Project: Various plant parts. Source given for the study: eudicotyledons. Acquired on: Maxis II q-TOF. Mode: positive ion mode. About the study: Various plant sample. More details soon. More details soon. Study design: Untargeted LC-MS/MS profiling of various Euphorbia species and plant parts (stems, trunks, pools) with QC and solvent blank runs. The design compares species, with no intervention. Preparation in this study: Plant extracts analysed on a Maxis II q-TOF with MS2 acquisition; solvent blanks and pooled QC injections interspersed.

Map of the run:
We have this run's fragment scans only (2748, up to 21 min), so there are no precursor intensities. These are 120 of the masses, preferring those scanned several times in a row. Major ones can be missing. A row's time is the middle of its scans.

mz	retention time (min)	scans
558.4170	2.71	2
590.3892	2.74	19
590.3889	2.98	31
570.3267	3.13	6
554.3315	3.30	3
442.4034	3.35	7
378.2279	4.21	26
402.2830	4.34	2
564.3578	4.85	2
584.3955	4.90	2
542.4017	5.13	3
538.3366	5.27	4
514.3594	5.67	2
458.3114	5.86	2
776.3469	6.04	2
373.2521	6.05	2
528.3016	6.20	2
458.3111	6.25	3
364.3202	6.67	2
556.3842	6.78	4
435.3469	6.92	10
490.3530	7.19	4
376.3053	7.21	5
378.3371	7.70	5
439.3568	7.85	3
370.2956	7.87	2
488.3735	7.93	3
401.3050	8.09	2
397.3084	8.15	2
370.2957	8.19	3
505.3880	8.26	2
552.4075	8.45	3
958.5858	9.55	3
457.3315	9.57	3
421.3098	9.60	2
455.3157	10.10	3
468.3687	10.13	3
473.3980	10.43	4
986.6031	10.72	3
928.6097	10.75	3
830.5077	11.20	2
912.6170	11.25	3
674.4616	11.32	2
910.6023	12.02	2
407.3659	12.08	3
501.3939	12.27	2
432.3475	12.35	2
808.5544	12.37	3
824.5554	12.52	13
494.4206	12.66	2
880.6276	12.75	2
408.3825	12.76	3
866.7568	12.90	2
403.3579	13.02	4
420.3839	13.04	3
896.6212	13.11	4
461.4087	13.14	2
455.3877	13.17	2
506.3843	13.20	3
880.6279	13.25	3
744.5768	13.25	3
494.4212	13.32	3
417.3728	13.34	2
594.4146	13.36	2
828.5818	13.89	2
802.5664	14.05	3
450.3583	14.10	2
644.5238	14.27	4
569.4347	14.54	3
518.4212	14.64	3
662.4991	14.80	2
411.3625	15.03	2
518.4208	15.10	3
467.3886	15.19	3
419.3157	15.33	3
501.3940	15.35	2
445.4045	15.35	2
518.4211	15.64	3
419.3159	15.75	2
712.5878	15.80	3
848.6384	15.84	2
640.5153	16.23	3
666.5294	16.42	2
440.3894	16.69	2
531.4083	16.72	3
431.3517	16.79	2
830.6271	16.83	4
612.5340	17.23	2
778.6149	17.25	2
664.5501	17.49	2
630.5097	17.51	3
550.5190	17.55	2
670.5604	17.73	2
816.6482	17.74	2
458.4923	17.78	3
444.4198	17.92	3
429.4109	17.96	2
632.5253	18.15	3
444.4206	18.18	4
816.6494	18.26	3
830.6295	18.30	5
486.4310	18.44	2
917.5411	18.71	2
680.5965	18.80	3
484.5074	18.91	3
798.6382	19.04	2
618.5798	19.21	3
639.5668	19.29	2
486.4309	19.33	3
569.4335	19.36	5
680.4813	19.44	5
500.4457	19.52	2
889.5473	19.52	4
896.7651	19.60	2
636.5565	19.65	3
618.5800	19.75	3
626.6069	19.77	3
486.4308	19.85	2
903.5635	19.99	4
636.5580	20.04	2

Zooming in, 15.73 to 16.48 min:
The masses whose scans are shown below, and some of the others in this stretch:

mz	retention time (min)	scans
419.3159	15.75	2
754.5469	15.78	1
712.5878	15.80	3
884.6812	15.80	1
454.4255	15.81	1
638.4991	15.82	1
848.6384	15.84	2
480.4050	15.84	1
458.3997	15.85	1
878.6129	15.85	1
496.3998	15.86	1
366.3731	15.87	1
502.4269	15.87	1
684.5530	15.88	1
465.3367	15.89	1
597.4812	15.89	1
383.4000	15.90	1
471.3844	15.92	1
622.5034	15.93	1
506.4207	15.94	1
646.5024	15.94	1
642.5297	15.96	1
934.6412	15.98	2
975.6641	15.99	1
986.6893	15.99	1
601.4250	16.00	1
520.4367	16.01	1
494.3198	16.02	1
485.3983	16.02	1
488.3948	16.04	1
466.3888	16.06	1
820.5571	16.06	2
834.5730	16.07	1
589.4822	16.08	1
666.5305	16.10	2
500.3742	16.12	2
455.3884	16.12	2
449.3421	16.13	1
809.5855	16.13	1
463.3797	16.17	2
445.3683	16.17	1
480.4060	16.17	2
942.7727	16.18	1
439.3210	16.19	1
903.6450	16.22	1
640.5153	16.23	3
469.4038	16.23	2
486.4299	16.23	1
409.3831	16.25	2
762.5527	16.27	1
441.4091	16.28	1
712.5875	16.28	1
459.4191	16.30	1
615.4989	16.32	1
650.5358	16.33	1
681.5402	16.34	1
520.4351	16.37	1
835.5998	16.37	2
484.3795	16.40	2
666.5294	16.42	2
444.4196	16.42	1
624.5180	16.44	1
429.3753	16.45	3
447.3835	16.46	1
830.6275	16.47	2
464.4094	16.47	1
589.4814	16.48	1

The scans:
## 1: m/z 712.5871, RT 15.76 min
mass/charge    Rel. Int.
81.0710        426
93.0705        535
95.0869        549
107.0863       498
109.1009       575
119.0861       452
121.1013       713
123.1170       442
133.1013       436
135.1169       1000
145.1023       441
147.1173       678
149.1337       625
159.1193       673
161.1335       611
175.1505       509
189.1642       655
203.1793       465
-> Likely formula C45H74O5 ([M+NH4]+, ion C45H78NO5+).

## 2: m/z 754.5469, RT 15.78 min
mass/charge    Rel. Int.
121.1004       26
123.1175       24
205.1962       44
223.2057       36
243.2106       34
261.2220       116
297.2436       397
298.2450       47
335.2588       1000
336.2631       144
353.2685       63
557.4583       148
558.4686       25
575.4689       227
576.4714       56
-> Assigned ions: 557.4583 C36H61O4+, 353.2685 C21H37O4+, 335.2588 C21H35O3+, 297.2436 C18H33O3+, 261.2220 C18H29O+. The ion is best explained as C42H76NO10+.

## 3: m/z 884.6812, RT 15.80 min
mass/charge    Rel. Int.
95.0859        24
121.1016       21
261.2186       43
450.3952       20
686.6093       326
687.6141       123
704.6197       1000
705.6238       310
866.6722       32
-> Mass differences fit C6H12O6 to 704.6197. Assigned product ions: 704.6197 C44H82NO5+, 686.6093 C44H80NO4+. Tentatively the lipid HexCer 44:3;O5 (C50H93NO11, [M+H]+).

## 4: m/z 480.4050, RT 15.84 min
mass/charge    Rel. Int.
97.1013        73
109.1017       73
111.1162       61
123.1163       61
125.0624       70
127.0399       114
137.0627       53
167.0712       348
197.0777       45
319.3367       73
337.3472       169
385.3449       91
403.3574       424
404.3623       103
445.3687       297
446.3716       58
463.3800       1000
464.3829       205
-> Fragment formulas: 463.3800 C29H51O4+, 445.3687 C29H49O3+, 403.3574 C27H47O2+, 337.3472 C23H45O+. Likely formula C29H50O4 ([M+NH4]+, ion C29H54NO4+).
Possible structures for C29H50O4 [M+NH4]+ (probability): 0.37 Alpha-Tocospiro A, CC(=O)C1(O)C(C)=C(C)C(=O)C12CCC(C)(CCCC(C)CCCC(C)CCCC(C)C)O2; 0.15 CC(=O)C12OC(C)(CCCC(C)CCCC(C)CCCC(C)C)CCC1(O)C(=O)C(C)=C2C; 0.48 none of these

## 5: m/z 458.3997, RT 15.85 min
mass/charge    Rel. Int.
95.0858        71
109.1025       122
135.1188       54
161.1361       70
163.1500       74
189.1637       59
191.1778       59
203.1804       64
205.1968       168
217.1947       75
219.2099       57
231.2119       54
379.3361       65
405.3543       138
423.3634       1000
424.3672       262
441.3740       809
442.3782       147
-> Assigned product ions: 441.3740 C30H49O2+, 423.3634 C30H47O+, 379.3361 C28H43+, 217.1947 C16H25+, 189.1637 C14H21+, 95.0858 C7H11+. Likely formula C30H48O2 ([M+NH4]+, ion C30H52NO2+).

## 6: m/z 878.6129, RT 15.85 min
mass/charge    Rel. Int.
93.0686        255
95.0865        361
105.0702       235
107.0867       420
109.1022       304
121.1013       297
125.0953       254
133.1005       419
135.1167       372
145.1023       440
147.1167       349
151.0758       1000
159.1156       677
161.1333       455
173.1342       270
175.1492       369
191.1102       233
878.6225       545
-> Small ions: 151.0758 C9H11O2+, 105.0702 C8H9+. No formula scored well. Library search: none.

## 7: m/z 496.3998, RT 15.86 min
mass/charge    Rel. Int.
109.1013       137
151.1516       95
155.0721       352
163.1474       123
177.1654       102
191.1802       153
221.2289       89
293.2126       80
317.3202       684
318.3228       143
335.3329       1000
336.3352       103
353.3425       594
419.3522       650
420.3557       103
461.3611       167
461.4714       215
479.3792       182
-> Small ions: 109.1013 C8H13+. No formula scored well. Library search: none.

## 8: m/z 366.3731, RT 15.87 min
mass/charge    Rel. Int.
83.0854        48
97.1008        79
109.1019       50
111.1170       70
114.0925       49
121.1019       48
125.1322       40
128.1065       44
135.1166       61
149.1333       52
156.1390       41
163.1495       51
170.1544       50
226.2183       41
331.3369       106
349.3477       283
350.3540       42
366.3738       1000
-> Peaks explained: 349.3477 C24H45O+, 331.3369 C24H43+, 97.1008 C7H13+. Composition C24H48NO+; not identified further.

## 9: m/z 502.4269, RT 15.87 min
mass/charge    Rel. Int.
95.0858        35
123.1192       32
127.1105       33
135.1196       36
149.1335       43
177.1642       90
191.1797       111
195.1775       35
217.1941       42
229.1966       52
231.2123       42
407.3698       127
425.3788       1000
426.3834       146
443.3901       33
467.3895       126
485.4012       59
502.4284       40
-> Fragments: 467.3895 C32H51O2+, 425.3788 C30H49O+. Likely formula C32H52O3 ([M+NH4]+, ion C32H56NO3+).

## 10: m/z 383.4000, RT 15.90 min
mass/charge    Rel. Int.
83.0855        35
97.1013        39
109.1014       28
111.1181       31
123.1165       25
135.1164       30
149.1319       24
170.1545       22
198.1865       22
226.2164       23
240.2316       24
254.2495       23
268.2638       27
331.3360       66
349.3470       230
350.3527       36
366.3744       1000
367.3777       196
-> Composition C24H51N2O+; not identified further.

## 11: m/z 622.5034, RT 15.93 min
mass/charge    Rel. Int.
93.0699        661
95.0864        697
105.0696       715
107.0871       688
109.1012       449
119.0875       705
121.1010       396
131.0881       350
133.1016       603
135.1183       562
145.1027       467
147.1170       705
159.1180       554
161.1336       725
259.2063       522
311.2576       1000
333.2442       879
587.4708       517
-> Assigned ions: 311.2576 C19H35O3+, 259.2063 C18H27O+, 109.1012 C8H13+, 105.0696 C8H9+, 95.0864 C7H11+, 93.0699 C7H9+. Composition C37H68NO6+; not identified further.

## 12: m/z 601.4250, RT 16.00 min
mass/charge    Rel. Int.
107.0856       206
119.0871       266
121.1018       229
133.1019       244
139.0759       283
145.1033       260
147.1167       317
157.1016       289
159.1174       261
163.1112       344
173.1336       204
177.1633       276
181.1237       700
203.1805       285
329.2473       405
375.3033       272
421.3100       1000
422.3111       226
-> Assigned ions: 421.3100 C29H41O2+, 329.2473 C22H33O2+. Composition C40H57O4+; not identified further.

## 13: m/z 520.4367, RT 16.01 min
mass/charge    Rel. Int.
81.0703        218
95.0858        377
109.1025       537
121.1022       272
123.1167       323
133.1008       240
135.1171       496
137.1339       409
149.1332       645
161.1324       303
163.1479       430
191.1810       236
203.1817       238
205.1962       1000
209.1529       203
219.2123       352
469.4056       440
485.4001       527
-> Mass differences fit H2O + NH3 to 485.4001. Peaks explained: 485.4001 C32H53O3+, 209.1529 C13H21O2+, 95.0858 C7H11+, 81.0703 C6H9+. Likely formula C32H54O4 ([M+NH4]+, ion C32H58NO4+).

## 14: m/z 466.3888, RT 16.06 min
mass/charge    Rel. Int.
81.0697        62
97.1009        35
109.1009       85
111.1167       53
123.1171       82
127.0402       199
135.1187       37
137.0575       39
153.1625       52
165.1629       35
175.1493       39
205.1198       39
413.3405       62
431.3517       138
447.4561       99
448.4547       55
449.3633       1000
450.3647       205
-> Fragment formulas: 449.3633 C28H49O4+, 431.3517 C28H47O3+, 109.1009 C8H13+. Likely formula C28H48O4 ([M+NH4]+, ion C28H52NO4+).
Possible structures for C28H48O4 [M+NH4]+ (probability): 0.29 4-hydroxy-6-(2-oxotricosyl)pyran-2-one, CCCCCCCCCCCCCCCCCCCCCC(=O)Cc1cc(O)cc(=O)o1; 0.71 none of these

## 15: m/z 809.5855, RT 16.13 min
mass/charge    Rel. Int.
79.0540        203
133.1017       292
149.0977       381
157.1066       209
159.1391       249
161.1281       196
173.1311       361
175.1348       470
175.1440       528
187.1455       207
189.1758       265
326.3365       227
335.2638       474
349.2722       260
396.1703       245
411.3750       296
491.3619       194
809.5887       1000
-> Small ions: 79.0540 C6H7+. No formula scored well. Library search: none.

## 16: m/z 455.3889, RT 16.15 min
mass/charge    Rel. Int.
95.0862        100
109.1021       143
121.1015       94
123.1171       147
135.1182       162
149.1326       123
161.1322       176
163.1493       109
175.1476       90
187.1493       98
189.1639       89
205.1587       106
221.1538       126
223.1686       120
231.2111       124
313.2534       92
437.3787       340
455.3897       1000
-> Assigned product ions: 437.3787 C31H49O+, 109.1021 C8H13+. Composition C31H51O2+; not identified further.

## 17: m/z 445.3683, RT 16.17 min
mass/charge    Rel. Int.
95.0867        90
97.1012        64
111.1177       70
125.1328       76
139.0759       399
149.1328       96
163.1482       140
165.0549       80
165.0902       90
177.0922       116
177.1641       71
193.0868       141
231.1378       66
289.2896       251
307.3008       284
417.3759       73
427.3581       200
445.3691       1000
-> Fragments: 307.3008 C21H39O+, 289.2896 C21H37+, 139.0759 C8H11O2+. Composition C29H49O3+; not identified further.

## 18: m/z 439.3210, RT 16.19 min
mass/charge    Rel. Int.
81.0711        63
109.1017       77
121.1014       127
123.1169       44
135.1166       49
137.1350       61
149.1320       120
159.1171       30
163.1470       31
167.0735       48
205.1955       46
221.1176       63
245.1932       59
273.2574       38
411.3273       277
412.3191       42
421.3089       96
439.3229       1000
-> Assigned product ions: 421.3089 C29H41O2+, 411.3273 C28H43O2+, 273.2574 C20H33+, 221.1176 C13H17O3+, 205.1955 C15H25+, 109.1017 C8H13+. Composition C29H43O3+; not identified further.

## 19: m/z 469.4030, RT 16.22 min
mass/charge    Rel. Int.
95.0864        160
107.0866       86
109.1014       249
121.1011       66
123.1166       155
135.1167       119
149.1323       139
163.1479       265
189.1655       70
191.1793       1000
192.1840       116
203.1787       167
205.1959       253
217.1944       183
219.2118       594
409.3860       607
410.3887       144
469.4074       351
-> Peaks explained: 217.1944 C16H25+, 205.1959 C15H25+, 191.1793 C14H23+, 109.1014 C8H13+. Composition C32H53O2+; not identified further.

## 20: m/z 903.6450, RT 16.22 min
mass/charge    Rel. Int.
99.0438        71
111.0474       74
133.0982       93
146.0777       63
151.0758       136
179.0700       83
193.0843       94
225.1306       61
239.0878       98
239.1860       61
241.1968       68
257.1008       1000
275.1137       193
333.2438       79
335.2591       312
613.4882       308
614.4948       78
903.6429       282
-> Small ions: 151.0758 C9H11O2+, 99.0438 C5H7O2+. No formula scored well. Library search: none.

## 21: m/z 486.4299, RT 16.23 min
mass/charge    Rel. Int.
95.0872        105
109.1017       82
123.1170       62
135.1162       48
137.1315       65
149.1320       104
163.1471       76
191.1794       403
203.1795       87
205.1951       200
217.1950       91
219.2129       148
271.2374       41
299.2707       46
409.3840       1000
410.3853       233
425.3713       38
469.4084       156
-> Likely formula C32H52O2 ([M+NH4]+, ion C32H56NO2+).
Possible structures for C32H52O2 [M+NH4]+ (probability): 0.19 lupeol acetate, C=C(C)C1CCC2(C)CCC3(C)C(CCC4C5(C)CCC(OC(C)=O)C(C)(C)C5CCC43C)C12; 0.12 taraxasterol acetate, C=C1CCC2(C)CCC3(C)C(CCC4C5(C)CCC(OC(C)=O)C(C)(C)C5CCC43C)C2C1C; 0.09 Germanicol acetate, CC(=O)OC1CCC2(C)C(CCC3(C)C2CCC2C4=CC(C)(C)CCC4(C)CCC23C)C1(C)C; 0.60 none of these

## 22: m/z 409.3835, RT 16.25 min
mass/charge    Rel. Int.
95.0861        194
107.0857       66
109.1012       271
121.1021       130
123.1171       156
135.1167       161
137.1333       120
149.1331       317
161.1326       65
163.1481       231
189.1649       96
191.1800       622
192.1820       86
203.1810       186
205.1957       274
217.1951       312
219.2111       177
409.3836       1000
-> Fragments: 217.1951 C16H25+, 205.1957 C15H25+, 191.1800 C14H23+. Composition C30H49+; not identified further.

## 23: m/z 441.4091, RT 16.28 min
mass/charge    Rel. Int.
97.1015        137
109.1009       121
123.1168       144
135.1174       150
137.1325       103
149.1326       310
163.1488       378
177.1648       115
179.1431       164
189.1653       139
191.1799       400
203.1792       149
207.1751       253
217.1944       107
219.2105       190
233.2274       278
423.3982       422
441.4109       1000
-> Composition C31H53O+; not identified further.

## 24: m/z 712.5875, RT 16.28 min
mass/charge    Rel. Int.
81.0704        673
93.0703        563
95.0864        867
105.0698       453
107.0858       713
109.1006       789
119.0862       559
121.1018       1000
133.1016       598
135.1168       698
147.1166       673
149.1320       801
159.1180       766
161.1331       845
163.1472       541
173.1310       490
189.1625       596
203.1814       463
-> Likely formula C45H74O5 ([M+NH4]+, ion C45H78NO5+).

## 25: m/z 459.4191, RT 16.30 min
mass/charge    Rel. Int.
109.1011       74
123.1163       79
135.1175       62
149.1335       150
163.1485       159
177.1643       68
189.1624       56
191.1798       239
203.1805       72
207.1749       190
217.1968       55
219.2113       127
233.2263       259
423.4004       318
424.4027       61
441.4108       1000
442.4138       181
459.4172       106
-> Likely formula C31H54O2 ([M+H]+, ion C31H55O2+).

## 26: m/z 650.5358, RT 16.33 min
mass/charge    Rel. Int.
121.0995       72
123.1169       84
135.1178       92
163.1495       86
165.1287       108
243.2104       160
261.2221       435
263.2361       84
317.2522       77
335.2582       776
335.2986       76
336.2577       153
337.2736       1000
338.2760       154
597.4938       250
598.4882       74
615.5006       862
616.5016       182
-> Fragment formulas: 615.5006 C39H67O5+, 337.2736 C21H37O3+, 335.2582 C21H35O3+, 263.2361 C18H31O+, 261.2221 C18H29O+, 243.2104 C18H27+. Composition C39H72NO6+; not identified further.

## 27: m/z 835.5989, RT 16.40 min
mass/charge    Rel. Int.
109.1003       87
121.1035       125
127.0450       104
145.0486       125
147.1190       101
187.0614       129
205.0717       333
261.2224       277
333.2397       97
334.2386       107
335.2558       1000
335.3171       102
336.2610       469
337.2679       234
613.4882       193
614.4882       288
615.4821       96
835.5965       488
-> No formula scored well. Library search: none.

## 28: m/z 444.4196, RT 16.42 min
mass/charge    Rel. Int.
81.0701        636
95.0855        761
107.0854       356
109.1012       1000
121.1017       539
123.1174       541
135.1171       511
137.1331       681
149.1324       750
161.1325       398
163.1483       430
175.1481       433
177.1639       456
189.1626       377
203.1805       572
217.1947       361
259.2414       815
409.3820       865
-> Assigned ions: 409.3820 C30H49+, 109.1012 C8H13+. Likely formula C30H50O ([M+NH4]+, ion C30H54NO+).
Possible structures (probability): 0.18 2,3-Oxidosqualene, CC(C)=CCCC(C)=CCCC(C)=CCCC=C(C)CCC=C(C)CCC1OC1(C)C as [M+NH4]+; 0.04 C=CC(C)(O)CCC=C(C)CCC=C(C)CCC=C(C)CCC=C(C)CCC=C(C)C as [M+NH4]+; 0.03 12-hydroxysqualene, CC(C)=CCCC(C)=CCCC(C)=CCC(O)C=C(C)CCC=C(C)CCC=C(C)C as [M+NH4]+; 0.03 CC(C)=CCCC(C)(O)C1CCC2(C)C1CCC1C3(C)CCC(N)C(C)(C)C3CCC12C as [M+H]+; 0.72 none of these

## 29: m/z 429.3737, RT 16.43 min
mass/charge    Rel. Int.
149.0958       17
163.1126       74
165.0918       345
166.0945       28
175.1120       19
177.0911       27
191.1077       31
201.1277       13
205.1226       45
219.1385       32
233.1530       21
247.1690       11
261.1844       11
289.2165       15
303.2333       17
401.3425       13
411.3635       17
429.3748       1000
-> Fragments: 233.1530 C15H21O2+, 219.1385 C14H19O2+, 205.1226 C13H17O2+, 177.0911 C11H13O2+, 165.0918 C10H13O2+, 163.1126 C11H15O+. Composition C29H49O2+; not identified further.
Possible structures (probability): 0.12 Cc1c(C)c2c(c(C)c1O)C=CC(C)(CCCC(C)CCCC(C)CCCC(C)C)O2 as [M+H]+; 0.09 Tocopherylquinone, CC1=C(C)C(=O)C(CCC(C)(O)CCCC(C)CCCC(C)CCCC(C)C)=C(C)C1=O as [M+H-H2O]+; 0.04 Cc1c(C)c2c(c(C)c1O)CCC(C)(CCCC(C)CCCC(C)CCCC(C)(C)O)O2 as [M+H-H2O]+; 0.03 13-hydroxy-alpha-tocopherol, Cc1c(C)c2c(c(C)c1O)CCC(C)(CCCC(C)CCCC(C)CCCC(C)CO)O2 as [M+H-H2O]+; 0.72 none of these

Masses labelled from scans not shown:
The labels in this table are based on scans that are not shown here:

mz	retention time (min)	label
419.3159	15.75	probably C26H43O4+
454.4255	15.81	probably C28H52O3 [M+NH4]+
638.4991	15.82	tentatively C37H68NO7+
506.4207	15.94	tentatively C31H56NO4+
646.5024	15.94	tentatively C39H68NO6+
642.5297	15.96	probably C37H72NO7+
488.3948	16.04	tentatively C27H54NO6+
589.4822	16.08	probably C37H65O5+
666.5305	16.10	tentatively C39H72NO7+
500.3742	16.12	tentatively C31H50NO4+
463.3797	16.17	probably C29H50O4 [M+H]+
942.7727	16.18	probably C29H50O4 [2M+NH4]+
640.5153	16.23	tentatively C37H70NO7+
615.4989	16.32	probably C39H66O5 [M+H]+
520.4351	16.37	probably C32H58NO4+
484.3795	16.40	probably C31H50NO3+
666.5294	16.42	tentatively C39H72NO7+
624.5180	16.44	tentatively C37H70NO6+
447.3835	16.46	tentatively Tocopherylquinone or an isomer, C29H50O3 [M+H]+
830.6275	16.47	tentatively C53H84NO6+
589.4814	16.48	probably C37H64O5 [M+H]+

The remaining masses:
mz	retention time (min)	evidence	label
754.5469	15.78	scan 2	C42H76NO10+
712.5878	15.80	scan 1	probably C45H74O5 [M+NH4]+
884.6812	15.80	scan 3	tentatively HexCer 44:3;O5, C50H93NO11 [M+H]+
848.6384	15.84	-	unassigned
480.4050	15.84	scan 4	probably C29H50O4 [M+NH4]+
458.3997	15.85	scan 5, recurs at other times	probably C30H48O2 [M+NH4]+ (perhaps background, or a peak's tail)
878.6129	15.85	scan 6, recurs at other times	unassigned (perhaps background, or a peak's tail)
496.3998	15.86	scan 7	unassigned
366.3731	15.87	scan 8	C24H48NO+
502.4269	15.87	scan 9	probably C32H52O3 [M+NH4]+
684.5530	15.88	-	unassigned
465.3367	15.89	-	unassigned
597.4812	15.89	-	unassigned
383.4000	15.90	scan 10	C24H51N2O+
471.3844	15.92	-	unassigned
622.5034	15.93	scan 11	C37H68NO6+
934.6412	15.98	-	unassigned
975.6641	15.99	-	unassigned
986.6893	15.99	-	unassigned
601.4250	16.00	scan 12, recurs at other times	C40H57O4+ (perhaps background, or a peak's tail)
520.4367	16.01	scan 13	probably C32H54O4 [M+NH4]+
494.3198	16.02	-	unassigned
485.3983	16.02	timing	probably [M+H-H2O]+ of the molecule that gives 520.4367 (C32H54O4)
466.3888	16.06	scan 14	probably C28H48O4 [M+NH4]+
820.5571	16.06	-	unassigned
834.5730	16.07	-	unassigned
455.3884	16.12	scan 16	C31H51O2+
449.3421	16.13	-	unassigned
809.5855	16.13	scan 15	unassigned
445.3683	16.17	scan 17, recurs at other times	C29H49O3+ (perhaps background, or a peak's tail)
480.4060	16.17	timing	probably [M+NH4]+ of the molecule that gives 463.3797 (C29H50O4)
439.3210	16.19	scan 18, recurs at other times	C29H43O3+ (perhaps background, or a peak's tail)
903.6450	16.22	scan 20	unassigned
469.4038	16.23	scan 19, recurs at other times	C32H53O2+ (perhaps background, or a peak's tail)
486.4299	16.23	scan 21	probably C32H52O2 [M+NH4]+
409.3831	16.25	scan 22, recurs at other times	C30H49+ (perhaps background, or a peak's tail)
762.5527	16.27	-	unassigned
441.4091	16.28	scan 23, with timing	probably [M+H-H2O]+ of the molecule that gives 459.4191 (C31H54O2)
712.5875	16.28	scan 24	probably C45H74O5 [M+NH4]+
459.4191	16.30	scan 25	probably C31H54O2 [M+H]+
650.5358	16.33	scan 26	C39H72NO6+
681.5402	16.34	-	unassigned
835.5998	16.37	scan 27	unassigned
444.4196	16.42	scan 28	probably C30H50O [M+NH4]+
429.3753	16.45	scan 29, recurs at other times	C29H49O2+ (perhaps background, or a peak's tail)
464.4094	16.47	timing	probably [M+NH4]+ of the molecule that gives 447.3835 (tentatively Tocopherylquinone or an isomer)

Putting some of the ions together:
- At 16.01 min, 2 masses probably come from one molecule, C32H54O4: 520.4367 [M+NH4]+ and 485.3983 [M+H-H2O]+.
- At 16.17 min, 2 masses probably come from one molecule, C29H50O4: 463.3797 [M+H]+ and 480.4060 [M+NH4]+.
- At 16.30 min, 2 masses probably come from one molecule, C31H54O2: 459.4191 [M+H]+ and 441.4091 [M+H-H2O]+.
- At 16.46 min, 2 masses probably come from one molecule, tentatively Tocopherylquinone or an isomer (C29H50O3): 447.3835 [M+H]+ and 464.4094 [M+NH4]+.